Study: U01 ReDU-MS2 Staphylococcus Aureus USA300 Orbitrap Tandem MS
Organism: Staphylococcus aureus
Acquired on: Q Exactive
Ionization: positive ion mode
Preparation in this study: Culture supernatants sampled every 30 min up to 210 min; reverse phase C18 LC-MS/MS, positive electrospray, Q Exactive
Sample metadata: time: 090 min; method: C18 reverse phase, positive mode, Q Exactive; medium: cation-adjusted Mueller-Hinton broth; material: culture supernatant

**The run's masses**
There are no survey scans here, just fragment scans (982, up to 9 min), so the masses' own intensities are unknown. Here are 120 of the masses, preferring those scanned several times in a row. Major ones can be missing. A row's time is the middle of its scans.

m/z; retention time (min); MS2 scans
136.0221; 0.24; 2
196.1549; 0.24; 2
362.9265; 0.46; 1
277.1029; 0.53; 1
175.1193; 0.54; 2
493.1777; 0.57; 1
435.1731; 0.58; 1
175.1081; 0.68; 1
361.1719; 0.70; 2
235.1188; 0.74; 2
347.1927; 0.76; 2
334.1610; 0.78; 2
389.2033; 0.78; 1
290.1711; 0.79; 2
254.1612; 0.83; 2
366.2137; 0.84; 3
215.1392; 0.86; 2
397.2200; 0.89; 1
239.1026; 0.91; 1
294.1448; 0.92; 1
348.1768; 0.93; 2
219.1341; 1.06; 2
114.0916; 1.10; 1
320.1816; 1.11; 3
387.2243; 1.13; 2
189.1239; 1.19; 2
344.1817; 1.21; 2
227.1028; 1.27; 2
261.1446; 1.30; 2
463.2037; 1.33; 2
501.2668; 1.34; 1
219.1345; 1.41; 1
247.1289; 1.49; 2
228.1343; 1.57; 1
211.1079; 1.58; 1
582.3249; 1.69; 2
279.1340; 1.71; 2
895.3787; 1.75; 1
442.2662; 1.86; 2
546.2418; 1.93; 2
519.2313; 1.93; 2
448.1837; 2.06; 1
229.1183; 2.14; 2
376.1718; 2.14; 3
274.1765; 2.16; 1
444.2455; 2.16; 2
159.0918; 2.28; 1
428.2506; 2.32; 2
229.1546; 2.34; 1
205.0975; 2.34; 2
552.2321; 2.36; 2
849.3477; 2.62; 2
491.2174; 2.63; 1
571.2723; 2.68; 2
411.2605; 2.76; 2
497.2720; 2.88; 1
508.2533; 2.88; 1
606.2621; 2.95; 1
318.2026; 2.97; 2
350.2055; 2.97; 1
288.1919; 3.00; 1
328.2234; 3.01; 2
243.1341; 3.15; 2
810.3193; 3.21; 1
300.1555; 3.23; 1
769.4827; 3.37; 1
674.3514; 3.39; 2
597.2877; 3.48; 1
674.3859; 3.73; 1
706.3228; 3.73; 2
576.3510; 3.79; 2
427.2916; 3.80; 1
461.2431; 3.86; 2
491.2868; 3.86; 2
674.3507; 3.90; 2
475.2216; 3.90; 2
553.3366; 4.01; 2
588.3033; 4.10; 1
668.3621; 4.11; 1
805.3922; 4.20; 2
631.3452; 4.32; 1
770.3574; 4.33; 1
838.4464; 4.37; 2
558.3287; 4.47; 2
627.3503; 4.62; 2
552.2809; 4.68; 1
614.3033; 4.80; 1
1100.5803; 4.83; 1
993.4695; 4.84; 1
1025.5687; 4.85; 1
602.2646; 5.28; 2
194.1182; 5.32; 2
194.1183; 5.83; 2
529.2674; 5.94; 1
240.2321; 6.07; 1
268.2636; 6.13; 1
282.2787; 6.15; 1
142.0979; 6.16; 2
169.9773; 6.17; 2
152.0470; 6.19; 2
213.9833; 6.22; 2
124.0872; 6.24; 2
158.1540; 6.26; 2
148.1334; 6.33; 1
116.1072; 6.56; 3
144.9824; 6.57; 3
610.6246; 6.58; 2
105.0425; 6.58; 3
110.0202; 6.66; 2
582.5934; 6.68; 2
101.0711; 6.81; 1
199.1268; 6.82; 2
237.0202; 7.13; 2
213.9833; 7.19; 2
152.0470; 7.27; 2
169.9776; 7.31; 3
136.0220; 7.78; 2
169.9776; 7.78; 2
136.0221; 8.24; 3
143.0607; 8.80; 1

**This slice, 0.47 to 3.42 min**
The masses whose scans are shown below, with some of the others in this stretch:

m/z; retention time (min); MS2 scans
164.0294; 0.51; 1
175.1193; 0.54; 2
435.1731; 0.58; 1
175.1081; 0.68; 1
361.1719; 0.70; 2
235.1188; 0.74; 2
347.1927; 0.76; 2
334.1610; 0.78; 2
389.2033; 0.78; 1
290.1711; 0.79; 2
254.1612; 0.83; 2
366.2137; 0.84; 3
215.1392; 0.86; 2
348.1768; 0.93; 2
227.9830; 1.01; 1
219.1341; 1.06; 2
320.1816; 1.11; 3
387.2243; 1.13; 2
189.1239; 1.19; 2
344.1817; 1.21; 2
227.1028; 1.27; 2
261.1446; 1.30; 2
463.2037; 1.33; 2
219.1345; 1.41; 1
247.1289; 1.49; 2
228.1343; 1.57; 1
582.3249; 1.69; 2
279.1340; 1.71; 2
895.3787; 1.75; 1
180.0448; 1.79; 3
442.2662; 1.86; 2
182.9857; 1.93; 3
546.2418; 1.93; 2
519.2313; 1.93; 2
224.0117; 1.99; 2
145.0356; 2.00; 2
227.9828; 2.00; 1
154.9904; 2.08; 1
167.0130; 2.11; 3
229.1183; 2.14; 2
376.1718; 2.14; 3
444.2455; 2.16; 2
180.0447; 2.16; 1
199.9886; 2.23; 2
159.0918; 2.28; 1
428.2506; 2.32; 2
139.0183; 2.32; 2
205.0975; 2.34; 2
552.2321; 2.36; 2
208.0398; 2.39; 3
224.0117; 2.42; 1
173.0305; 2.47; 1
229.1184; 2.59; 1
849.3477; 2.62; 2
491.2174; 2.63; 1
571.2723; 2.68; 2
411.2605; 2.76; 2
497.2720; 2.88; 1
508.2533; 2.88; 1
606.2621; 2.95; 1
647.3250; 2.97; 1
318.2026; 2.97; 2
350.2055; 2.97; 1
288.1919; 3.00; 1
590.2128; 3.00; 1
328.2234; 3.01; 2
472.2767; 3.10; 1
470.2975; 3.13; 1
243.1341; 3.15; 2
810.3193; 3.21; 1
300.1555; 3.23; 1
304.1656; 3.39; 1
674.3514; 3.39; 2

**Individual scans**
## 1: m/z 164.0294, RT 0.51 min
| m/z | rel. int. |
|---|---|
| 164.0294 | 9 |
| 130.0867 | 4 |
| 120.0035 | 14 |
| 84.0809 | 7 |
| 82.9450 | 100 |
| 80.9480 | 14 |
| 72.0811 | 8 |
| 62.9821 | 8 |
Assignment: Not annotated.

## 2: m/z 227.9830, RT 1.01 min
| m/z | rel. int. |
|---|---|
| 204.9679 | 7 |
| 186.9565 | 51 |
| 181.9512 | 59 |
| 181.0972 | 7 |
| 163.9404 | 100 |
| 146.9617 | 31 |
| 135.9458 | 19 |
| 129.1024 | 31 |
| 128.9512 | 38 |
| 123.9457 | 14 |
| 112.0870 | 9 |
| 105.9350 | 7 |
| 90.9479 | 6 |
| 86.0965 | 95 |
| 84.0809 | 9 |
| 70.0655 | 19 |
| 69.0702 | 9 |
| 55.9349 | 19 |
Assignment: Likely inorganic or metal-containing ion. Estimated probability 0.80.

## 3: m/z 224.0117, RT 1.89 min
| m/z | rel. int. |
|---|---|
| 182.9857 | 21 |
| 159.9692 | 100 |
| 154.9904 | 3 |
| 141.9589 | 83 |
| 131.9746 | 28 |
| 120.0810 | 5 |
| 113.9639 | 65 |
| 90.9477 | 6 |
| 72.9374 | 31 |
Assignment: Likely inorganic or metal-containing ion. Estimated probability 0.80.

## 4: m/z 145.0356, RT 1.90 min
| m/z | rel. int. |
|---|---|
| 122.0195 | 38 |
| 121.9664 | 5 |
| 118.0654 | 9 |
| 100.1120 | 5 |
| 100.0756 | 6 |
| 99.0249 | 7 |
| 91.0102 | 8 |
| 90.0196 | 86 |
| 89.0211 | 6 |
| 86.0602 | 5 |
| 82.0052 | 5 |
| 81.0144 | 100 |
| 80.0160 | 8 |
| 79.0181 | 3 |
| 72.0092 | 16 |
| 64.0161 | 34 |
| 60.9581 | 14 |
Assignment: No annotation.

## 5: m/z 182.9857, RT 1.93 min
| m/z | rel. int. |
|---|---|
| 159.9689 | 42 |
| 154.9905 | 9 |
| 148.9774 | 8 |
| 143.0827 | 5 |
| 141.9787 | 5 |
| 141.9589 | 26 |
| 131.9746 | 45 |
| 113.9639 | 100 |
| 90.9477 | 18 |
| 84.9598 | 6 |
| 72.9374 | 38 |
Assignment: Likely inorganic or metal-containing ion. Estimated probability 0.80.

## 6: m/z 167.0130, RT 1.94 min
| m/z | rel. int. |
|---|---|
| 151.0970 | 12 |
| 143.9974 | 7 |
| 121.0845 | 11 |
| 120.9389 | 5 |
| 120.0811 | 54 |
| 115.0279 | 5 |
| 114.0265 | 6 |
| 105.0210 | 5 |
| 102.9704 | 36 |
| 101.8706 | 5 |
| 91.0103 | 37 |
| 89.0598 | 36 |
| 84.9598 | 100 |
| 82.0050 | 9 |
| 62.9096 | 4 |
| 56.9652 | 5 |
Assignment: Unassigned.

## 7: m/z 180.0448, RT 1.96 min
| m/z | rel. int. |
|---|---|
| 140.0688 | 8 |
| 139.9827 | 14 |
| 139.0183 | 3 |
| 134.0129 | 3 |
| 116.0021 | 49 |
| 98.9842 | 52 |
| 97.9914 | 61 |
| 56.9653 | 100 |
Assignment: Reads as calcium adduct ion (CaC6H10N3O+). Estimated probability 0.73.

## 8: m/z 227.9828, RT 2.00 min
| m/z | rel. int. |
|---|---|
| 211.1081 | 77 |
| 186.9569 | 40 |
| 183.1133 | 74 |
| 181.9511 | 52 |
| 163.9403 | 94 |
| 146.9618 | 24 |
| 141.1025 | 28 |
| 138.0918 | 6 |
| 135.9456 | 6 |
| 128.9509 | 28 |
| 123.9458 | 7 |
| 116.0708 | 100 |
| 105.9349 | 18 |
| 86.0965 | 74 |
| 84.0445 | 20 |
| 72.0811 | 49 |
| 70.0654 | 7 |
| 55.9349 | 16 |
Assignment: Likely inorganic or metal-containing ion. Estimated probability 0.80.

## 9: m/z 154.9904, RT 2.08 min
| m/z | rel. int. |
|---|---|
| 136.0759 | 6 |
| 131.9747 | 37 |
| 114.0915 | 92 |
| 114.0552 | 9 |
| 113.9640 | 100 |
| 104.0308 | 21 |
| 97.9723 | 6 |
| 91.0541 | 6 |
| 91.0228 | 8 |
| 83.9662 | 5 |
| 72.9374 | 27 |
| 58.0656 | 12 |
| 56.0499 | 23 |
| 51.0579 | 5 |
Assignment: Reads as iron adduct ion (FeC4H7N2O+). Estimated probability 0.92.

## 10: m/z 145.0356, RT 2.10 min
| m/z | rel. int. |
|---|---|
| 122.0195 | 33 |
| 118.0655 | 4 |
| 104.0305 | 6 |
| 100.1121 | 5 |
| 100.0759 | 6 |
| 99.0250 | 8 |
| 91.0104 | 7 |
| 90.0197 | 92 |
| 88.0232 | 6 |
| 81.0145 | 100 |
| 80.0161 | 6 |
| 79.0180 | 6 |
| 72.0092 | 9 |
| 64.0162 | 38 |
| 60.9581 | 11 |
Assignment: Small ions: 79.0180 C5H3O+.

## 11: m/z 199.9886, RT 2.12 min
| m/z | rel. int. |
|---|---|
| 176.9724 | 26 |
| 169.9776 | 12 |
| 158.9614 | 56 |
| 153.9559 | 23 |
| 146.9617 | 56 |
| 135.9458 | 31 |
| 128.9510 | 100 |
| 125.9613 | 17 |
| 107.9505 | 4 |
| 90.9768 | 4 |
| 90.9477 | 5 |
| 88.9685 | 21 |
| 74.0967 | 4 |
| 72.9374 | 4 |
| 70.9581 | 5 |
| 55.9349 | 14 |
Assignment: Likely inorganic or metal-containing ion. Estimated probability 0.80.

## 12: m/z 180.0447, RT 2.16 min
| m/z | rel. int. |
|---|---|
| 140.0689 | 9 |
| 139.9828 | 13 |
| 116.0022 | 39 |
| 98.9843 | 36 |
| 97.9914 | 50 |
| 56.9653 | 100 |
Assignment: Reads as calcium adduct ion (CaC6H10N3O+). Estimated probability 0.73.

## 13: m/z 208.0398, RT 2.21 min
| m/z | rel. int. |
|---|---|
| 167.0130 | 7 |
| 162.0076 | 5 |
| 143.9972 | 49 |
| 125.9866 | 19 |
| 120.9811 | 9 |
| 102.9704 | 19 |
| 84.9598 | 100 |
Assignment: Reads as calcium adduct ion (CaC7H10N3O2+). Estimated probability 0.80.

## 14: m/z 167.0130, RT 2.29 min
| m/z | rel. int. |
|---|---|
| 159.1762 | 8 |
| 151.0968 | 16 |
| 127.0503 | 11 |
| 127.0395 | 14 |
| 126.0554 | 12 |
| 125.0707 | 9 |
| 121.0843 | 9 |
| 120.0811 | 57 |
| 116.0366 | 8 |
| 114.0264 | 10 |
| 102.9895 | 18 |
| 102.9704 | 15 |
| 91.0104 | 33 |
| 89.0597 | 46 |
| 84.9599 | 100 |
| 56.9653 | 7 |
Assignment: Unassigned.

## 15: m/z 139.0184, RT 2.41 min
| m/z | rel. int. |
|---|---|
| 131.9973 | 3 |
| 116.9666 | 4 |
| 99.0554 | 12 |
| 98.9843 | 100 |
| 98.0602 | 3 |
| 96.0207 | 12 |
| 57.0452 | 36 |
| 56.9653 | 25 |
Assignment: Small ions: 57.0452 C2H5N2+.

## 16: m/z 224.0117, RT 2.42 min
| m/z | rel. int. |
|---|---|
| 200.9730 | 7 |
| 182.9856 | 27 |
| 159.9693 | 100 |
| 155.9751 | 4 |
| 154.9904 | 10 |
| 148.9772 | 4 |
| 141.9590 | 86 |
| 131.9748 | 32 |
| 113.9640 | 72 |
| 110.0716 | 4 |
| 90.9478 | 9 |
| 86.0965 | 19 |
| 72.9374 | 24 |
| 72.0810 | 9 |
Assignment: Likely inorganic or metal-containing ion. Estimated probability 0.80.

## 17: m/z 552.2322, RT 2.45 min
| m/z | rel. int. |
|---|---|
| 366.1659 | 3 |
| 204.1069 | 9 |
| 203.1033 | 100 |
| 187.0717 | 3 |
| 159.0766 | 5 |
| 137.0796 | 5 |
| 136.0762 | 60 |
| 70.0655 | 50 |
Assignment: [M+H]+ of C24H33N5O10; a weak lead is CC(NC(=O)C(N)CC(=O)O)C(=O)NC(Cc1ccc(O)cc1)C(=O)N1CCCC1C(=O)NC(CO)C(=O)O or something close to it. Estimated probability 0.52. Class: Polypeptides.
Assigned peaks: 203.1033: C8H15N2O4+; 159.0766: C6H11N2O3+; 136.0762: C8H10NO+; 70.0655: C4H8N+
Chance of each structure for C24H33N5O10 [M+H]+: CC(NC(=O)C(N)CC(=O)O)C(=O)NC(Cc1ccc(O)cc1)C(=O)N1CCCC1C(=O)NC(CO)C(=O)O 0.24; NCC(=O)NC(CCC(=O)O)C(=O)NC(Cc1ccc(O)cc1)C(=O)N1CCCC1C(=O)NC(CO)C(=O)O (in silico) 0.03; not listed 0.73

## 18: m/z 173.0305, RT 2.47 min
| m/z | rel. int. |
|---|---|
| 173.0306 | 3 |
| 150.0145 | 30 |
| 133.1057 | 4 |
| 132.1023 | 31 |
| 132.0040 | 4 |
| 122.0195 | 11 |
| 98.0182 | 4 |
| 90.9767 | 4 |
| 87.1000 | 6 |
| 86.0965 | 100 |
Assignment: Unassigned.

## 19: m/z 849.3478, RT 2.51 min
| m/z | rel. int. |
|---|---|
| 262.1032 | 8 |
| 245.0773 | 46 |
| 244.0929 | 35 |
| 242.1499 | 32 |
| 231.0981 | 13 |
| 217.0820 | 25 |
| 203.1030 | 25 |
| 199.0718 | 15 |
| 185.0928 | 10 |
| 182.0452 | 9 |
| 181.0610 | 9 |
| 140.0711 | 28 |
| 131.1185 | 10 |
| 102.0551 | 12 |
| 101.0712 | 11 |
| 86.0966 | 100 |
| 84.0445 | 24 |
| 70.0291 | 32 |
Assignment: Likely formula C33H52N8O18 ([M+H]+, ion C33H53N8O18+). Estimated probability 0.72.
Assigned peaks: 262.1032: C9H16N3O6+; 245.0773: C9H13N2O6+; 244.0929: C9H14N3O5+; 242.1499: C11H20N3O3+; 231.0981: C9H15N2O5+; 217.0820: C8H13N2O5+; 203.1030: C8H15N2O4+; 199.0718: C8H11N2O4+; 185.0928: C8H13N2O3+; 182.0452: C8H8NO4+; 181.0610: C8H9N2O3+; 140.0711: C7H10NO2+; 131.1185: C6H15N2O+; 102.0551: C4H8NO2+; 101.0712: C4H9N2O+; 86.0966: C5H12N+; 84.0445: C4H6NO+; 70.0291: C3H4NO+

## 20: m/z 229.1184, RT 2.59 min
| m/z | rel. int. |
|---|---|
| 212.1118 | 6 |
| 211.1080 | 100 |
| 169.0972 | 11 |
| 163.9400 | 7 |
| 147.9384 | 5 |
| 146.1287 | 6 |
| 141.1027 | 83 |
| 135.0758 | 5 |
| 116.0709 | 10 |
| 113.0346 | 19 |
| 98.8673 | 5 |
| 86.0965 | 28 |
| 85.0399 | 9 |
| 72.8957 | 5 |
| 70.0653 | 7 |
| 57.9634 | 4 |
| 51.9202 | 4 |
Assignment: Likely formula C10H16N2O4 ([M+H]+, ion C10H17N2O4+). Estimated probability 0.92. Class: Carboxylic acids and derivatives. A better scan would help confirm this.
Assigned peaks: 211.1080: C10H15N2O3+ loss of H2O; 169.0972: C8H13N2O2+ loss of C2H4O2; 141.1027: C7H13N2O+ loss of C3H4O3; 135.0758: C4H11N2O3+ loss of C6H6O; 116.0709: C5H10NO2+; 113.0346: C4H5N2O2+; 86.0965: C5H12N+; 85.0399: C3H5N2O+; 70.0653: C4H8N+
Chance of each structure for C10H16N2O4 [M+H]+: CC(C)CC1NC(=O)C(CC(=O)O)NC1=O 0.19; 2-(5-butan-2-yl-3,6-dioxopiperazin-2-yl)acetic acid, CCC(C)C1NC(=O)C(CC(=O)O)NC1=O (in silico) 0.03; not listed 0.78

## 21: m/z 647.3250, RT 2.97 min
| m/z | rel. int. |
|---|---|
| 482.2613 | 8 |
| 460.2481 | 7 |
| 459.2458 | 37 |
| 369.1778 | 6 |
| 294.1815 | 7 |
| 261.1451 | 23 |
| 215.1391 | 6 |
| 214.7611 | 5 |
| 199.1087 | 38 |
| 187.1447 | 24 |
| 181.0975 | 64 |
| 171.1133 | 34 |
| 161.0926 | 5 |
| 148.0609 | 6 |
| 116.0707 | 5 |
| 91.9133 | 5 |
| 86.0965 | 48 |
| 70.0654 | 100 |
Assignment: Likely formula C27H46N6O12 ([M+H]+, ion C27H47N6O12+). Estimated probability 0.98. Class: Polypeptides.
Assigned peaks: 369.1778: C16H25N4O6+; 294.1815: C15H24N3O3+; 261.1451: C11H21N2O5+; 215.1391: C10H19N2O3+; 199.1087: C9H15N2O3+; 187.1447: C9H19N2O2+; 181.0975: C9H13N2O2+; 171.1133: C8H15N2O2+; 161.0926: C6H13N2O3+; 148.0609: C5H10NO4+; 116.0707: C5H10NO2+; 86.0965: C5H12N+; 70.0654: C4H8N+

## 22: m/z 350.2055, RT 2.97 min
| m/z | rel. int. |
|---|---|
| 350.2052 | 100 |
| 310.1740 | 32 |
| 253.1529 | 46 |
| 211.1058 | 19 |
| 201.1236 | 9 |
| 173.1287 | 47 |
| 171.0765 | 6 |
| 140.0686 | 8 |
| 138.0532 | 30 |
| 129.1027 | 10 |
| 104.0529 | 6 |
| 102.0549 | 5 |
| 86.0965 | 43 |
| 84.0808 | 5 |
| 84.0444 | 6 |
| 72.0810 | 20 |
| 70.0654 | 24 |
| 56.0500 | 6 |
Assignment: Likely formula C16H29N3O4 ([M+Na]+, ion C16H29N3NaO4+). Estimated probability 0.96.
Assigned peaks: 350.2052: C16H29N3NaO4+ precursor; 310.1740: C13H25N3NaO4+ loss of C3H4; 253.1529: C11H22N2NaO3+ loss of C5H7NO; 211.1058: C8H16N2NaO3+; 201.1236: C9H17N2O3+; 173.1287: C8H17N2O2+; 171.0765: C7H11N2O3+; 140.0686: C5H11NNaO2+; 138.0532: C5H9NNaO2+; 129.1027: C6H13N2O+; 102.0549: C4H8NO2+; 86.0965: C5H12N+; 84.0808: C5H10N+; 84.0444: C4H6NO+; 72.0810: C4H10N+; 70.0654: C4H8N+; 56.0500: C3H6N+

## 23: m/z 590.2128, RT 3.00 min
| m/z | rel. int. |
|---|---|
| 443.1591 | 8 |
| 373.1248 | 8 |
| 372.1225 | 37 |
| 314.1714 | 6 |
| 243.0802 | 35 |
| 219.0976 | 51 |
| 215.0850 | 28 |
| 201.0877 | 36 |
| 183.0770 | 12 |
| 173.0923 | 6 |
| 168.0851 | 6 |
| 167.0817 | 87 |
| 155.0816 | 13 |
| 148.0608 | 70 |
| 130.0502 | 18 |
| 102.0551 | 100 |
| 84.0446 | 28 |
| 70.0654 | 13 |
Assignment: Likely formula C23H35N5O11S ([M+H]+, ion C23H36N5O11S+). Estimated probability 0.98. Class: Polypeptides.
Assigned peaks: 372.1225: C15H22N3O6S+; 314.1714: C14H24N3O5+; 219.0976: C8H15N2O5+; 201.0877: C8H13N2O4+; 183.0770: C8H11N2O3+; 173.0923: C7H13N2O3+; 167.0817: C8H11N2O2+; 155.0816: C7H11N2O2+; 148.0608: C5H10NO4+; 130.0502: C5H8NO3+; 102.0551: C4H8NO2+; 84.0446: C4H6NO+; 70.0654: C4H8N+
Chance of each structure for C23H35N5O11S [M+H]+: CSCCC(NC(=O)C1CCC(=O)N1)C(=O)NC(CCC(=O)O)C(=O)NC(C)C(=O)NC(CCC(=O)O)C(=O)O (in silico) 0.23; not listed 0.77

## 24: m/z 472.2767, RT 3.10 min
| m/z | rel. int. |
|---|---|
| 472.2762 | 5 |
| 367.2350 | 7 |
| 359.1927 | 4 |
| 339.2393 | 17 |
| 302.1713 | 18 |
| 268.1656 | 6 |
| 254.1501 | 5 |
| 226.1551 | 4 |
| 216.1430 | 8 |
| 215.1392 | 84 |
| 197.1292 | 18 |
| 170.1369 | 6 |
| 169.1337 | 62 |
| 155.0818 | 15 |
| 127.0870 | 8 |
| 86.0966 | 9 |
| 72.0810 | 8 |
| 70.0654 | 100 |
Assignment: Likely formula C21H37N5O7 ([M+H]+, ion C21H38N5O7+). Estimated probability 0.99. Class: Polypeptides.
Assigned peaks: 472.2762: C21H38N5O7+ precursor; 367.2350: C18H31N4O4+; 359.1927: C15H27N4O6+; 302.1713: C13H24N3O5+; 268.1656: C13H22N3O3+; 254.1501: C12H20N3O3+; 226.1551: C11H20N3O2+; 215.1392: C10H19N2O3+; 197.1292: C10H17N2O2+; 169.1337: C9H17N2O+; 155.0818: C7H11N2O2+; 127.0870: C6H11N2O+; 86.0966: C5H12N+; 72.0810: C4H10N+; 70.0654: C4H8N+

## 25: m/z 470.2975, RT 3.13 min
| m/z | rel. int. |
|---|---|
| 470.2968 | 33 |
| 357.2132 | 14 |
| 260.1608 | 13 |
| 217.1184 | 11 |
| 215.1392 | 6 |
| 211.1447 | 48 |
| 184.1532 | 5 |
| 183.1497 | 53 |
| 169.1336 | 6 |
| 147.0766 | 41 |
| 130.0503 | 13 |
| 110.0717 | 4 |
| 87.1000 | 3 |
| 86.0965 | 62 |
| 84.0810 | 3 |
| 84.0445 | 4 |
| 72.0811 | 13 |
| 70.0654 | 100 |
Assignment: Likely formula C22H39N5O6 ([M+H]+, ion C22H40N5O6+). Estimated probability 0.98.
Assigned peaks: 470.2968: C22H40N5O6+ precursor; 357.2132: C16H29N4O5+; 260.1608: C11H22N3O4+; 217.1184: C9H17N2O4+; 215.1392: C10H19N2O3+; 211.1447: C11H19N2O2+; 183.1497: C10H19N2O+; 169.1336: C9H17N2O+; 147.0766: C5H11N2O3+; 130.0503: C5H8NO3+; 110.0717: C5H8N3+; 86.0965: C5H12N+; 84.0445: C4H6NO+; 72.0811: C4H10N+; 70.0654: C4H8N+

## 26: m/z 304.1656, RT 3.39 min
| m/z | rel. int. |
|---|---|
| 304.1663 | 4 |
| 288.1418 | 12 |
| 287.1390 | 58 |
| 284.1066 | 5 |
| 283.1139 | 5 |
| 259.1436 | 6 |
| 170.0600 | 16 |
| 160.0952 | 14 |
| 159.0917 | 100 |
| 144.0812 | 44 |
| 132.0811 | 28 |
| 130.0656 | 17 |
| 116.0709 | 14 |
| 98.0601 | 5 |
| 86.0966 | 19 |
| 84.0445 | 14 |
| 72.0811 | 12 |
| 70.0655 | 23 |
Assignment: Likely tryptophylvaline, CC(C)C(NC(=O)C(N)Cc1c[nH]c2ccccc12)C(=O)O or a close isomer (C16H21N3O3, [M+H]+). Estimated probability 0.72.
Assigned peaks: 304.1663: C16H22N3O3+ precursor; 287.1390: C16H19N2O3+ loss of NH3; 170.0600: C11H8NO+; 159.0917: C10H11N2+; 144.0812: C10H10N+; 132.0811: C9H10N+; 130.0656: C9H8N+; 116.0709: C5H10NO2+; 98.0601: C5H8NO+; 86.0966: C5H12N+; 84.0445: C4H6NO+; 72.0811: C4H10N+; 70.0655: C4H8N+

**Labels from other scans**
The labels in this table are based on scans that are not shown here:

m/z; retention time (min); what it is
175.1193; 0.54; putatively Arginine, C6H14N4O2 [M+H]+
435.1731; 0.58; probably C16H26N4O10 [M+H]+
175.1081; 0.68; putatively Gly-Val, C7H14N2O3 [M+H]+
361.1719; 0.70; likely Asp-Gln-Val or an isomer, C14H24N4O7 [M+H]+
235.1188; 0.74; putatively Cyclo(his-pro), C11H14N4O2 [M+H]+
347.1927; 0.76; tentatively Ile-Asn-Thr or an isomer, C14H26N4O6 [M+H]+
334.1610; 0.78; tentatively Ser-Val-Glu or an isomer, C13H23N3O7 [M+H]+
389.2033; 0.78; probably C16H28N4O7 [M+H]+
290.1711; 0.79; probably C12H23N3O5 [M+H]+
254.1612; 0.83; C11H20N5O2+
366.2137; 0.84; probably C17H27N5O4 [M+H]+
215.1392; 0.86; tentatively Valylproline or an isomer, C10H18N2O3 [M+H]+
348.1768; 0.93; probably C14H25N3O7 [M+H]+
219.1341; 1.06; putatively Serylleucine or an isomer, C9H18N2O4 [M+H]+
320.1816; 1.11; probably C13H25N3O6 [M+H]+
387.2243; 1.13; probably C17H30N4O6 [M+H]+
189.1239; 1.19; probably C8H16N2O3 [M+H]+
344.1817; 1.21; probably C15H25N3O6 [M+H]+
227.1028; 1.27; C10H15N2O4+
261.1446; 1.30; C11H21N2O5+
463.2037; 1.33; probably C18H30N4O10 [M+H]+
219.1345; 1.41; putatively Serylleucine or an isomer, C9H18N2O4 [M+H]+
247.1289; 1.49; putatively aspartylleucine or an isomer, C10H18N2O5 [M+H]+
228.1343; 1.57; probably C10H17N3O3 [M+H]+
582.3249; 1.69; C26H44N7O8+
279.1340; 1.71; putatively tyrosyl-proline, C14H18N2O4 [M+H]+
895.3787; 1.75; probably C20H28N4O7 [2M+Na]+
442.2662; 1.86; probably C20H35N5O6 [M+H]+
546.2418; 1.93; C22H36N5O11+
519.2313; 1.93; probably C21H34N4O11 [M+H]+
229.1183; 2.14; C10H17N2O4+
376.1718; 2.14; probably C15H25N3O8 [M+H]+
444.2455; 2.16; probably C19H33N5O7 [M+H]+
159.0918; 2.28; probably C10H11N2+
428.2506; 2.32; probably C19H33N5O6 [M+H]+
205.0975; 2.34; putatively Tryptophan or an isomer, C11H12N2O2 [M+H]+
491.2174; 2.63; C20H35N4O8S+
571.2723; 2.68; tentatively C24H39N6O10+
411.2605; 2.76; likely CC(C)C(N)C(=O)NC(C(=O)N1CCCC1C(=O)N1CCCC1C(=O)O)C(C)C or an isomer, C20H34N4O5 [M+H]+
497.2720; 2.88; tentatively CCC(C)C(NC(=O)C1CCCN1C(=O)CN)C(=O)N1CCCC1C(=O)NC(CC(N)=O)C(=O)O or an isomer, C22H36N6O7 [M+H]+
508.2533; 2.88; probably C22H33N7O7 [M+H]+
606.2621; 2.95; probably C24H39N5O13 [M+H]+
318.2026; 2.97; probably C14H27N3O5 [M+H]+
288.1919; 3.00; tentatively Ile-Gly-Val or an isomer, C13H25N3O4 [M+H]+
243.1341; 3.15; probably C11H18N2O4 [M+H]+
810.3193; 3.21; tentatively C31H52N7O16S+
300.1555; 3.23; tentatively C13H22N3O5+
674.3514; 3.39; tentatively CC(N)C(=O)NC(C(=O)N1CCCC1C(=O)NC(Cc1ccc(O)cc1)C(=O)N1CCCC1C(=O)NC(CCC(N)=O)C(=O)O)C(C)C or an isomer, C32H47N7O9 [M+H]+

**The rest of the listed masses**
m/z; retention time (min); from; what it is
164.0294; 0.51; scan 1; not assigned
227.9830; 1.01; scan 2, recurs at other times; probably an inorganic or metal-containing ion (perhaps background, or a peak's tail)
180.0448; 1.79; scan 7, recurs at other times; probably a calcium adduct ion (perhaps background, or a peak's tail)
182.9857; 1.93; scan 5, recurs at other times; probably an inorganic or metal-containing ion (perhaps background, or a peak's tail)
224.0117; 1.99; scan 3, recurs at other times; probably an inorganic or metal-containing ion (perhaps background, or a peak's tail)
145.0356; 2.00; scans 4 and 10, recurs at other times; not assigned (perhaps background, or a peak's tail)
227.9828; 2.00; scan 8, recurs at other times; probably an inorganic or metal-containing ion (perhaps background, or a peak's tail)
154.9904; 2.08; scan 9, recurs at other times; probably an iron adduct ion (perhaps background, or a peak's tail)
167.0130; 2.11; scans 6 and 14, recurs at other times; not assigned (perhaps background, or a peak's tail)
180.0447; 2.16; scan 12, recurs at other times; probably a calcium adduct ion (perhaps background, or a peak's tail)
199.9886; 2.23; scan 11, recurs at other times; probably an inorganic or metal-containing ion (perhaps background, or a peak's tail)
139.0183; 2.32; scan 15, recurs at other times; not assigned (perhaps background, or a peak's tail)
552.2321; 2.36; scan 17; tentatively CC(NC(=O)C(N)CC(=O)O)C(=O)NC(Cc1ccc(O)cc1)C(=O)N1CCCC1C(=O)NC(CO)C(=O)O or an isomer, C24H33N5O10 [M+H]+
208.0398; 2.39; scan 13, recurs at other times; probably a calcium adduct ion (perhaps background, or a peak's tail)
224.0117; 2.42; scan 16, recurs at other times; probably an inorganic or metal-containing ion (perhaps background, or a peak's tail)
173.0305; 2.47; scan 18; not assigned
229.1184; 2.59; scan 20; probably C10H16N2O4 [M+H]+
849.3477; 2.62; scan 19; probably C33H52N8O18 [M+H]+
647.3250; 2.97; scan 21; probably C27H46N6O12 [M+H]+
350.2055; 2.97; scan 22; probably C16H29N3O4 [M+Na]+
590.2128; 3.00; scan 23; probably C23H35N5O11S [M+H]+
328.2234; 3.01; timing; probably [M+H]+ of the molecule that gives 350.2055 (C16H29N3O4)
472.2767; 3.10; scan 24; probably C21H37N5O7 [M+H]+
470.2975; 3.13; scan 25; probably C22H39N5O6 [M+H]+
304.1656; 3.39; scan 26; likely tryptophylvaline or an isomer, C16H21N3O3 [M+H]+

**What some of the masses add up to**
- At 2.97 min, 2 masses probably come from one molecule, C16H29N3O4: 350.2055 [M+Na]+ and 328.2234 [M+H]+.